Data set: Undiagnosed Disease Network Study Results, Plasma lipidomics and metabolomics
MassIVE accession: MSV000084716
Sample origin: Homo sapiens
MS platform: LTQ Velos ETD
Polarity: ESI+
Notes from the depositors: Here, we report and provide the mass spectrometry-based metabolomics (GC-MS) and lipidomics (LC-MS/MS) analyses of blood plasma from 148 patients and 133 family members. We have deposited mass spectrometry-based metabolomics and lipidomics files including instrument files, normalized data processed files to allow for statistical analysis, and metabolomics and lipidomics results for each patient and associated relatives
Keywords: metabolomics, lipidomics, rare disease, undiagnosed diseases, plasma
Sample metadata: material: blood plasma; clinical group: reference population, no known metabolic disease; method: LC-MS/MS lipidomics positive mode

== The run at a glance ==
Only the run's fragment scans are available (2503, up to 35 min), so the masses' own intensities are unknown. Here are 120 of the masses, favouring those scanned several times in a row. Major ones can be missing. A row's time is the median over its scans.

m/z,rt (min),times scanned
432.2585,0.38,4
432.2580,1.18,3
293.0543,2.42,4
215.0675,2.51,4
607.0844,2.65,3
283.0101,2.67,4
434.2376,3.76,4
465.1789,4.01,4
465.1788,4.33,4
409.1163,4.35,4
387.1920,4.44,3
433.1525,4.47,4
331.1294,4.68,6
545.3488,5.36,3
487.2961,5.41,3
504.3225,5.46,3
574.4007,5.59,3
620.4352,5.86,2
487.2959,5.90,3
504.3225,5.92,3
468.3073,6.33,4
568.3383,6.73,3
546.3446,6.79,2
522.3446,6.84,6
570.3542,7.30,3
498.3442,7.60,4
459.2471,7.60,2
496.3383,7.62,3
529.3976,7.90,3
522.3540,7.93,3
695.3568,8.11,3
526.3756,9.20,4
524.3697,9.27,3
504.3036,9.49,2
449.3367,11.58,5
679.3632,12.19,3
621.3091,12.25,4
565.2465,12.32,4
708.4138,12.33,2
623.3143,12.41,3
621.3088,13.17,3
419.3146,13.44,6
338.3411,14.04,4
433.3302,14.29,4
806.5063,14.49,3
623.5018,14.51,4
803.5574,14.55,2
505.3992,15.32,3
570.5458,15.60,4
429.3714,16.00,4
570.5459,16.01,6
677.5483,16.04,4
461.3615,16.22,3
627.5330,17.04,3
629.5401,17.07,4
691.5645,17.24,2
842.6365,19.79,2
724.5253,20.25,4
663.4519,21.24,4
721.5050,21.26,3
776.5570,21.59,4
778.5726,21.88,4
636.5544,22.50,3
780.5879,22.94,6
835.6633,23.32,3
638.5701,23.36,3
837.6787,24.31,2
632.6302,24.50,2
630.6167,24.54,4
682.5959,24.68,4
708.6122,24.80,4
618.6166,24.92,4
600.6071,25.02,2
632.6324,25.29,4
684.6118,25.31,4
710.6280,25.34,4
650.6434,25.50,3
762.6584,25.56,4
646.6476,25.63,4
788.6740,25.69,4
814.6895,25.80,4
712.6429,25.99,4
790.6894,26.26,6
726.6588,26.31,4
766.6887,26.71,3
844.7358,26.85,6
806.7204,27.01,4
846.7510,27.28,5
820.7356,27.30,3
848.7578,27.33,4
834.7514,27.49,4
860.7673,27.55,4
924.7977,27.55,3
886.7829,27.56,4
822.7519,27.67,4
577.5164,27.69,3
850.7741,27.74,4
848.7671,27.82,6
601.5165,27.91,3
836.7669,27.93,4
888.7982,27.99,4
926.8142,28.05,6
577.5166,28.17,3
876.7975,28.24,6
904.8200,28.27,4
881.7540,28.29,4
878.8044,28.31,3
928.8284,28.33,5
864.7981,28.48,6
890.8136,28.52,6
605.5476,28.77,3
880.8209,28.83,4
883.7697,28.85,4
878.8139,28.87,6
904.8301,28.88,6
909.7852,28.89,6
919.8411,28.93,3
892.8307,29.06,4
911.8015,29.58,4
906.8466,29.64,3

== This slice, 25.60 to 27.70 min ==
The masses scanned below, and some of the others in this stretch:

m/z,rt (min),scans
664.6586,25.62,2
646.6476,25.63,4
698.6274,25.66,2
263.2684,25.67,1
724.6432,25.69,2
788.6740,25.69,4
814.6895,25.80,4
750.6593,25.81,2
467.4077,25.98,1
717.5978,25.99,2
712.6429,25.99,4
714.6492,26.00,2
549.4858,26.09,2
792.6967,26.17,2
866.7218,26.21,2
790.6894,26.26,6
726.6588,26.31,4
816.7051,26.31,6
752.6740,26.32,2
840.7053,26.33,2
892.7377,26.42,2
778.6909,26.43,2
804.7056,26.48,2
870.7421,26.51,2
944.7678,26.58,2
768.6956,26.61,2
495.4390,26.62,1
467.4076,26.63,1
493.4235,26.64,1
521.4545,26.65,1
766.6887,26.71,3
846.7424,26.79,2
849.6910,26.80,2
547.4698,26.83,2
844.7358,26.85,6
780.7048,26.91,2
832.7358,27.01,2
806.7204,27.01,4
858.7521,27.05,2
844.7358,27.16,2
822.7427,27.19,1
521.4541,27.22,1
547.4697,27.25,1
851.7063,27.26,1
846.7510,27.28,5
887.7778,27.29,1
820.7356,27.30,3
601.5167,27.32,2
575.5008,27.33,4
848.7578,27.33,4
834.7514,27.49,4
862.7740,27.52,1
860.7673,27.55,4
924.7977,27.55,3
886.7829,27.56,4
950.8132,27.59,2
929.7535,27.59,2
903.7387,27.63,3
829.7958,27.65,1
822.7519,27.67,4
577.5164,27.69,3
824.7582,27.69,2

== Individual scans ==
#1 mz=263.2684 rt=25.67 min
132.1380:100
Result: Tentative composition C14H35N2O2+. Estimated probability 0.74.
Peak assignments: 132.1380: C7H18NO+ (C7H17NO lost)

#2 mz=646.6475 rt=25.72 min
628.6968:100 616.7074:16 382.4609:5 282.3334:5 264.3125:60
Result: Tentative composition C43H84NO2+. This scan alone may not settle the call. Some main peaks are unassigned, so the spectrum may be mixed.

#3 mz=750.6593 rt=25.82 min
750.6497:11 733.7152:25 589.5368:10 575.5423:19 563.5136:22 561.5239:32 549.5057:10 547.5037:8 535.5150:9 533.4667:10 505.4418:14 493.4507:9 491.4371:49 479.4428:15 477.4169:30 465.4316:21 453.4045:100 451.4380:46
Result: Tentative composition C46H88NO6+. This scan alone may not settle the call.

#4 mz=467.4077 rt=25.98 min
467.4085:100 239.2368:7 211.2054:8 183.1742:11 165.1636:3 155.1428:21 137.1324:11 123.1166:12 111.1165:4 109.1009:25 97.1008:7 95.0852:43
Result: Tentative composition C29H55O4+. Estimated probability 0.66.
Peak assignments: 95.0852: C7H11+; 97.1008: C7H13+; 109.1009: C8H13+; 111.1165: C8H15+; 123.1166: C9H15+; 137.1324: C10H17+; 155.1428: C10H19O+; 165.1636: C12H21+; 183.1742: C12H23O+; 211.2054: C14H27O+; 239.2368: C16H31O+; 467.4085: C29H55O4+ (precursor)

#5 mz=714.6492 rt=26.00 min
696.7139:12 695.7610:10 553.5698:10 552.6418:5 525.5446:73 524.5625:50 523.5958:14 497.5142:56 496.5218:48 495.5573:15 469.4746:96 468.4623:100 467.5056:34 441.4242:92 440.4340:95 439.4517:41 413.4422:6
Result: Tentative composition C43H86NO6+. The selected precursor is its M+2 isotope peak.

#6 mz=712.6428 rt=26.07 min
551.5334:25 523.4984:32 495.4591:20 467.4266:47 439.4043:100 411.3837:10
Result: Tentative composition C43H86NO6+.

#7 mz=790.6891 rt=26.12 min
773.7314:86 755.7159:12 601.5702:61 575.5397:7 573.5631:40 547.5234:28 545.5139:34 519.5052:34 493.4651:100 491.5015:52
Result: Composition C49H92NO6+; not identified further. This scan alone may not settle the call.

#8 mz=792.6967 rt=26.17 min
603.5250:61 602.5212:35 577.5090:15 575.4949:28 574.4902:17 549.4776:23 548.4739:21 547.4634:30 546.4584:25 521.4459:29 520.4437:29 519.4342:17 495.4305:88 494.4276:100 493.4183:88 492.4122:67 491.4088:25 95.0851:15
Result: Low-mass fragments fit 95.0851 C7H11+.

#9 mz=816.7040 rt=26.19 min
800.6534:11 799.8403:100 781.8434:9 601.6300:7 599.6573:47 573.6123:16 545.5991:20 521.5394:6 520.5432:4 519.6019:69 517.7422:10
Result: Tentative composition C51H94NO6+. Some main peaks are unassigned, so the spectrum may be mixed.

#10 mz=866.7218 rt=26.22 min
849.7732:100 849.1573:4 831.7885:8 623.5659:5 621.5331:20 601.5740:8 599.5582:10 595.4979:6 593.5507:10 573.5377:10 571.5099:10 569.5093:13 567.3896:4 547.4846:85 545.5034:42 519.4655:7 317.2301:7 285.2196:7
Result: Composition C55H96NO6+; not identified further. This scan alone may not settle the call.

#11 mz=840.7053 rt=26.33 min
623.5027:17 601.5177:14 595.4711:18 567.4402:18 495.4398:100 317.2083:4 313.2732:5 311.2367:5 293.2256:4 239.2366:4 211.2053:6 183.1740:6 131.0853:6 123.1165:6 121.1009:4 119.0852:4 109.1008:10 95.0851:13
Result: [M+NH4]+ of TG 50:6, C53H90O6 (rule-based lipid annotation). Only the total of carbons and double bonds is known.
Peak assignments: 95.0851: C7H11+; 109.1008: C8H13+; 119.0852: C9H11+; 121.1009: C9H13+; 123.1165: C9H15+; 131.0853: C10H11+; 183.1740: C12H23O+; 211.2053: C14H27O+; 239.2366: C16H31O+; 293.2256: C22H29+; 311.2367: C22H31O+; 313.2732: C19H37O3+; 495.4398: C31H59O4+; 567.4402: C37H59O4+; 595.4711: C39H63O4+; 601.5177: C39H69O4+; 623.5027: C41H67O4+

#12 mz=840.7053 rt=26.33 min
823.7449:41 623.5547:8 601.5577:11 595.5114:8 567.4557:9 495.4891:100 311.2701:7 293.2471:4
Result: Composition C53H94NO6+; not identified further. This scan alone may not settle the call.

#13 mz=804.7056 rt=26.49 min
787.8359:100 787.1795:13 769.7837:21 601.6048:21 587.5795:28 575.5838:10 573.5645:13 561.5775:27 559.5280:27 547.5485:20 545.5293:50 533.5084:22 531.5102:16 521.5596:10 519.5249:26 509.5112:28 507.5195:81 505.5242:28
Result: Tentative composition C50H94NO6+.

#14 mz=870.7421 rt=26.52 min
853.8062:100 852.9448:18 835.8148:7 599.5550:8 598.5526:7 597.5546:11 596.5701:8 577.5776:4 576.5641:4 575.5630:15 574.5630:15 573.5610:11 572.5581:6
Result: Composition C55H98NO6+; not identified further. The selected precursor is its M+2 isotope peak.

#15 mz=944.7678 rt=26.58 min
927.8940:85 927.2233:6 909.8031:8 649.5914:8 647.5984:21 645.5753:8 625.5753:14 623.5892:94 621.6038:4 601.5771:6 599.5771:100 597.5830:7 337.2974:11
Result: Tentative composition C61H102NO6+.

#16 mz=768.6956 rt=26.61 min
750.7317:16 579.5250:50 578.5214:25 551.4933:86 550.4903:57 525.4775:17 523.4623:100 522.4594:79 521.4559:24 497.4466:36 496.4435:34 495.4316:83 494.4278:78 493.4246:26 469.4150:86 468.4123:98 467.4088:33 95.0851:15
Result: Tentative composition C47H92NO6+. The selected precursor is its M+2 isotope peak.

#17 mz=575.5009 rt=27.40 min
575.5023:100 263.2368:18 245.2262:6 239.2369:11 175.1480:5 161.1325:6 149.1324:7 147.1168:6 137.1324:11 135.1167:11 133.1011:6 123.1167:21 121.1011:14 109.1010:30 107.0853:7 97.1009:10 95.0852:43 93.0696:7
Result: Composition C37H67O4+; not identified further. Estimated probability 0.99. Likely class: Glycerolipids.
Peak assignments: 93.0696: C7H9+; 95.0852: C7H11+; 97.1009: C7H13+; 107.0853: C8H11+; 109.1010: C8H13+; 121.1011: C9H13+; 123.1167: C9H15+; 133.1011: C10H13+; 135.1167: C10H15+; 137.1324: C10H17+; 147.1168: C11H15+; 149.1324: C11H17+; 161.1325: C12H17+; 175.1480: C13H19+; 239.2369: C16H31O+; 245.2262: C18H29+; 263.2368: C18H31O+; 575.5023: C37H67O4+ (precursor)

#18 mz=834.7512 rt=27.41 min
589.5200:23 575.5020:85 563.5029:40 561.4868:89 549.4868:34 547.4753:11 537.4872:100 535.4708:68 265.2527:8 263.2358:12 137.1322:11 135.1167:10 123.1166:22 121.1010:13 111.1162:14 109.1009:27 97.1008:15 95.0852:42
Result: triacylglycerol; TG 49:2; C52H96O6; [M+NH4]+. Only the total of carbons and double bonds is known.
Peak assignments: 95.0852: C7H11+; 97.1008: C7H13+; 109.1009: C8H13+; 111.1162: C8H15+; 121.1010: C9H13+; 123.1166: C9H15+; 135.1167: C10H15+; 137.1322: C10H17+; 263.2358: C18H31O+; 265.2527: C18H33O+; 535.4708: C34H63O4+; 537.4872: C34H65O4+; 549.4868: C35H65O4+; 561.4868: C36H65O4+; 563.5029: C36H67O4+; 575.5020: C37H67O4+; 589.5200: C38H69O4+

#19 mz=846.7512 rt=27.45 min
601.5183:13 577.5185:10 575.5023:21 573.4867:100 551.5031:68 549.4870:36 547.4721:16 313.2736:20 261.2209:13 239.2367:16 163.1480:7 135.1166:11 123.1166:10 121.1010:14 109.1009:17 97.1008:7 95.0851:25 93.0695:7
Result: Level 3: TG 50:3 | C53H96O6 | [M+NH4]+.
Peak assignments: 93.0695: C7H9+; 95.0851: C7H11+; 97.1008: C7H13+; 109.1009: C8H13+; 121.1010: C9H13+; 123.1166: C9H15+; 135.1166: C10H15+; 163.1480: C12H19+; 239.2367: C16H31O+; 261.2209: C18H29O+; 313.2736: C19H37O3+; 547.4721: C35H63O4+; 549.4870: C35H65O4+; 551.5031: C35H67O4+; 573.4867: C37H65O4+; 575.5023: C37H67O4+; 577.5185: C37H69O4+; 601.5183: C39H69O4+

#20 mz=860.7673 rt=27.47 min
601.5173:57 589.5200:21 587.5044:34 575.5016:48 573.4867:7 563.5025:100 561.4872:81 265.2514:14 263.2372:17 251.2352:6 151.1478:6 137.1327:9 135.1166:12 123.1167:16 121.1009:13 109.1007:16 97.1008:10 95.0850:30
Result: Level 3: TG 51:3 | C54H98O6 | [M+NH4]+.
Peak assignments: 95.0850: C7H11+; 97.1008: C7H13+; 109.1007: C8H13+; 121.1009: C9H13+; 123.1167: C9H15+; 135.1166: C10H15+; 137.1327: C10H17+; 151.1478: C11H19+; 263.2372: C18H31O+; 265.2514: C18H33O+; 561.4872: C36H65O4+; 563.5025: C36H67O4+; 573.4867: C37H65O4+; 575.5016: C37H67O4+; 587.5044: C38H67O4+; 589.5200: C38H69O4+; 601.5173: C39H69O4+

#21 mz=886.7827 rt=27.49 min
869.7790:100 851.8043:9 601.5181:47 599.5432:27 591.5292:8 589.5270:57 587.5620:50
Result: Composition C56H104NO6+; not identified further. Estimated probability 0.97.
Peak assignments: 601.5181: C39H69O4+; 869.7790: C56H103NO5+•

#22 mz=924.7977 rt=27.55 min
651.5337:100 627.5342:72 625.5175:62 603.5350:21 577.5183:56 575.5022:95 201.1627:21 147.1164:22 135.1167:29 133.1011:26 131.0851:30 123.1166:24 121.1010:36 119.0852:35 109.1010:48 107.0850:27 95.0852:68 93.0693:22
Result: triacylglycerol; TG 56:6; C59H102O6; [M+NH4]+. Only the total of carbons and double bonds is known.
Peak assignments: 93.0693: C7H9+; 95.0852: C7H11+; 107.0850: C8H11+; 109.1010: C8H13+; 119.0852: C9H11+; 121.1010: C9H13+; 123.1166: C9H15+; 131.0851: C10H11+; 133.1011: C10H13+; 135.1167: C10H15+; 147.1164: C11H15+; 201.1627: C15H21+; 575.5022: C37H67O4+; 577.5183: C37H69O4+; 603.5350: C39H71O4+; 625.5175: C41H69O4+; 627.5342: C41H71O4+; 651.5337: C43H71O4+

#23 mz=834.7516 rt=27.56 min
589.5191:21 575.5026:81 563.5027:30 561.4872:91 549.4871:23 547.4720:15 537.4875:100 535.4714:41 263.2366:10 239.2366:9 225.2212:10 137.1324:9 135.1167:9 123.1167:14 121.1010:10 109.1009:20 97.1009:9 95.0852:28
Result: Level 3: TG 49:2 | C52H96O6 | [M+NH4]+.
Peak assignments: 95.0852: C7H11+; 97.1009: C7H13+; 109.1009: C8H13+; 121.1010: C9H13+; 123.1167: C9H15+; 135.1167: C10H15+; 137.1324: C10H17+; 225.2212: C15H29O+; 239.2366: C16H31O+; 263.2366: C18H31O+; 535.4714: C34H63O4+; 537.4875: C34H65O4+; 547.4720: C35H63O4+; 549.4871: C35H65O4+; 561.4872: C36H65O4+; 563.5027: C36H67O4+; 575.5026: C37H67O4+; 589.5191: C38H69O4+

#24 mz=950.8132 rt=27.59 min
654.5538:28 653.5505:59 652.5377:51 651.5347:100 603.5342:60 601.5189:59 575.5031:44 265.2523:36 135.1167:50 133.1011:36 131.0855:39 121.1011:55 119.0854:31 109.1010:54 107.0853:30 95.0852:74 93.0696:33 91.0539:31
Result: Level 3: TG 58:7 | C61H104O6 | [M+NH4]+. Only the total of carbons and double bonds is known.
Peak assignments: 91.0539: C7H7+; 93.0696: C7H9+; 95.0852: C7H11+; 107.0853: C8H11+; 109.1010: C8H13+; 119.0854: C9H11+; 121.1011: C9H13+; 131.0855: C10H11+; 133.1011: C10H13+; 135.1167: C10H15+; 265.2523: C18H33O+; 575.5031: C37H67O4+; 601.5189: C39H69O4+; 603.5342: C39H71O4+; 651.5347: C43H71O4+; 653.5505: C43H73O4+

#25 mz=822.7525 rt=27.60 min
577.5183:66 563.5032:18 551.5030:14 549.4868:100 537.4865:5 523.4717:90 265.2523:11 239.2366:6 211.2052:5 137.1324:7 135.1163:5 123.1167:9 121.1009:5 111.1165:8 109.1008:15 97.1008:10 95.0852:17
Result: [M+NH4]+ of TG 48:1, C51H96O6 (rule-based lipid annotation). Sum composition; the individual chains are not resolved.
Peak assignments: 95.0852: C7H11+; 97.1008: C7H13+; 109.1008: C8H13+; 111.1165: C8H15+; 121.1009: C9H13+; 123.1167: C9H15+; 135.1163: C10H15+; 137.1324: C10H17+; 211.2052: C14H27O+; 239.2366: C16H31O+; 265.2523: C18H33O+; 523.4717: C33H63O4+; 537.4865: C34H65O4+; 549.4868: C35H65O4+; 551.5030: C35H67O4+; 563.5032: C36H67O4+; 577.5183: C37H69O4+

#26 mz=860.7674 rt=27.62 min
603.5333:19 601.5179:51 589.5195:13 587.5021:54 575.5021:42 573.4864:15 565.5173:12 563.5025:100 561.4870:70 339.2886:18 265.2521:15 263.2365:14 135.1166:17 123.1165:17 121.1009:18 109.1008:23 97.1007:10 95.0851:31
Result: [M+NH4]+ of TG 51:3, C54H98O6 (rule-based lipid annotation). Sum composition; the individual chains are not resolved.
Peak assignments: 95.0851: C7H11+; 97.1007: C7H13+; 109.1008: C8H13+; 121.1009: C9H13+; 123.1165: C9H15+; 135.1166: C10H15+; 263.2365: C18H31O+; 265.2521: C18H33O+; 339.2886: C21H39O3+; 561.4870: C36H65O4+; 563.5025: C36H67O4+; 565.5173: C36H69O4+; 573.4864: C37H65O4+; 575.5021: C37H67O4+; 587.5021: C38H67O4+; 589.5195: C38H69O4+; 601.5179: C39H69O4+; 603.5333: C39H71O4+

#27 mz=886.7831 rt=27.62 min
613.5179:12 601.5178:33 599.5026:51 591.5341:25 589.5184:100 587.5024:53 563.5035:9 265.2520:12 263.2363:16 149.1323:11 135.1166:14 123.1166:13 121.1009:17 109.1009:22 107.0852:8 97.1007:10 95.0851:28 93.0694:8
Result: triacylglycerol; TG 53:4; C56H100O6; [M+NH4]+. Sum composition; the individual chains are not resolved.
Peak assignments: 93.0694: C7H9+; 95.0851: C7H11+; 97.1007: C7H13+; 107.0852: C8H11+; 109.1009: C8H13+; 121.1009: C9H13+; 123.1166: C9H15+; 135.1166: C10H15+; 149.1323: C11H17+; 263.2363: C18H31O+; 265.2520: C18H33O+; 563.5035: C36H67O4+; 587.5024: C38H67O4+; 589.5184: C38H69O4+; 591.5341: C38H71O4+; 599.5026: C39H67O4+; 601.5178: C39H69O4+; 613.5179: C40H69O4+

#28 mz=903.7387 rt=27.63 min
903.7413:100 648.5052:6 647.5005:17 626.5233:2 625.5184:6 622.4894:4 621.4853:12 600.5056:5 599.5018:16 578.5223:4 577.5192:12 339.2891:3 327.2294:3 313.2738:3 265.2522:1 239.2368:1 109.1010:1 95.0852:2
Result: C57H100NaO6+; most likely C57H100O6 as [M+Na]+. No structure assigned. Estimated probability 0.96.
Peak assignments: 95.0852: C7H11+; 109.1010: C8H13+; 239.2368: C16H31O+; 265.2522: C18H33O+; 313.2738: C19H37O3+; 327.2294: C20H32NaO2+; 339.2891: C21H39O3+; 577.5192: C37H69O4+; 625.5184: C41H69O4+; 647.5005: C41H68NaO4+; 903.7413: C57H100NaO6+ (precursor)

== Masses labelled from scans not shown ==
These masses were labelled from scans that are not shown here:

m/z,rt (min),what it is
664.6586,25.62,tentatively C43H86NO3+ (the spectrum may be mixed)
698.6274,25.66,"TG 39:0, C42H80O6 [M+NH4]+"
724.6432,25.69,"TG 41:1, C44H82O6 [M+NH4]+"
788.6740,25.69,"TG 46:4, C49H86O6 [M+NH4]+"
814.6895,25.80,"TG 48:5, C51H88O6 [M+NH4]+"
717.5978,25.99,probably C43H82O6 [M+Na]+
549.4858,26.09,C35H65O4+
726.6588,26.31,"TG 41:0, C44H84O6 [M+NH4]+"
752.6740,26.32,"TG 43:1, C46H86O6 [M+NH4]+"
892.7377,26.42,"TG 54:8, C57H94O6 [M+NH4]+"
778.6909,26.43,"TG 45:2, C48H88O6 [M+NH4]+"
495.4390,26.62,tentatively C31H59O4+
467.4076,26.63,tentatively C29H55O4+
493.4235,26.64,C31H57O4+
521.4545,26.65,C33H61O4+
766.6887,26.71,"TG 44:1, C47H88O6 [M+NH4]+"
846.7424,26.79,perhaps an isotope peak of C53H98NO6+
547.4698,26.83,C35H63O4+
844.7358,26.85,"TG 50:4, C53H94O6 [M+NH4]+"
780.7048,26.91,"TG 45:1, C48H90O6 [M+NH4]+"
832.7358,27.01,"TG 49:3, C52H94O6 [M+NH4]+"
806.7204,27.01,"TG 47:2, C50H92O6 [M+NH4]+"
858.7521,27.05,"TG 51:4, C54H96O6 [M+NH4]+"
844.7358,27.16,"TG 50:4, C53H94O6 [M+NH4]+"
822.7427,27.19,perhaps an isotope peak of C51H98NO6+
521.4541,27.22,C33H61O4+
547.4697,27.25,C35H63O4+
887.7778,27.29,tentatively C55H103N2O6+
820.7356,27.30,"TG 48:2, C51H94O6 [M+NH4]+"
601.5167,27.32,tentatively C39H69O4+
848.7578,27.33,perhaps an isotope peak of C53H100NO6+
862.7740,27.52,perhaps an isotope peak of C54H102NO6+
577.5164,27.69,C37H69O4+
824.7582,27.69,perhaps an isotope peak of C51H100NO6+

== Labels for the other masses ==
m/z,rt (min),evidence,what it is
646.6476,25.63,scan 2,tentatively C43H84NO2+ (the spectrum may be mixed)
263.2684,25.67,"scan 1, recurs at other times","tentatively C14H35N2O2+ (perhaps background, or a peak's tail)"
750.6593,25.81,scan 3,tentatively C46H88NO6+
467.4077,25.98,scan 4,tentatively C29H55O4+
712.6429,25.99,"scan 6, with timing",probably [M+NH4]+ of the molecule that gives 717.5978 (C43H82O6)
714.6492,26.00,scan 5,perhaps an isotope peak of C43H86NO6+
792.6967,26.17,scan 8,unlabelled
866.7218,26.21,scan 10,probably C55H96NO6+
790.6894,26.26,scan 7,probably C49H92NO6+
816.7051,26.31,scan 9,tentatively C51H94NO6+ (the spectrum may be mixed)
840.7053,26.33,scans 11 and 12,"TG 50:6, C53H90O6 [M+NH4]+"
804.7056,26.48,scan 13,tentatively C50H94NO6+
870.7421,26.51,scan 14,perhaps an isotope peak of C55H98NO6+
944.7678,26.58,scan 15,tentatively C61H102NO6+
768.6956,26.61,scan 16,perhaps an isotope peak of C47H92NO6+
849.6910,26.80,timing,probably [M+Na]+ of the molecule that gives 844.7358 (TG 50:4)
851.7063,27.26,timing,probably [M+Na]+ of the molecule that gives 846.7510 (TG 50:3)
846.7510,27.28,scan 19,"TG 50:3, C53H96O6 [M+NH4]+"
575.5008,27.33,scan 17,C37H67O4+
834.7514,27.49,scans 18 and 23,"TG 49:2, C52H96O6 [M+NH4]+"
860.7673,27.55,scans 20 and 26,"TG 51:3, C54H98O6 [M+NH4]+"
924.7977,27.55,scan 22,"TG 56:6, C59H102O6 [M+NH4]+"
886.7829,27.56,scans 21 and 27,"TG 53:4, C56H100O6 [M+NH4]+"
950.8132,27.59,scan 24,"TG 58:7, C61H104O6 [M+NH4]+"
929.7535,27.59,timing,probably [M+Na]+ of the molecule that gives 924.7977 (TG 56:6)
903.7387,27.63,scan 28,probably C57H100O6 [M+Na]+
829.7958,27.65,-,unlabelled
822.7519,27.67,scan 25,"TG 48:1, C51H96O6 [M+NH4]+"

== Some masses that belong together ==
- At 25.99 min, 2 masses probably come from one molecule, C43H82O6: 717.5978 [M+Na]+ and 712.6429 [M+NH4]+.
- At 26.85 min, 2 masses probably come from one molecule, TG 50:4 (C53H94O6): 844.7358 [M+NH4]+ and 849.6910 [M+Na]+.
- At 27.28 min, 2 masses probably come from one molecule, TG 50:3 (C53H96O6): 846.7510 [M+NH4]+ and 851.7063 [M+Na]+.
- At 27.55 min, 2 masses probably come from one molecule, TG 56:6 (C59H102O6): 924.7977 [M+NH4]+ and 929.7535 [M+Na]+.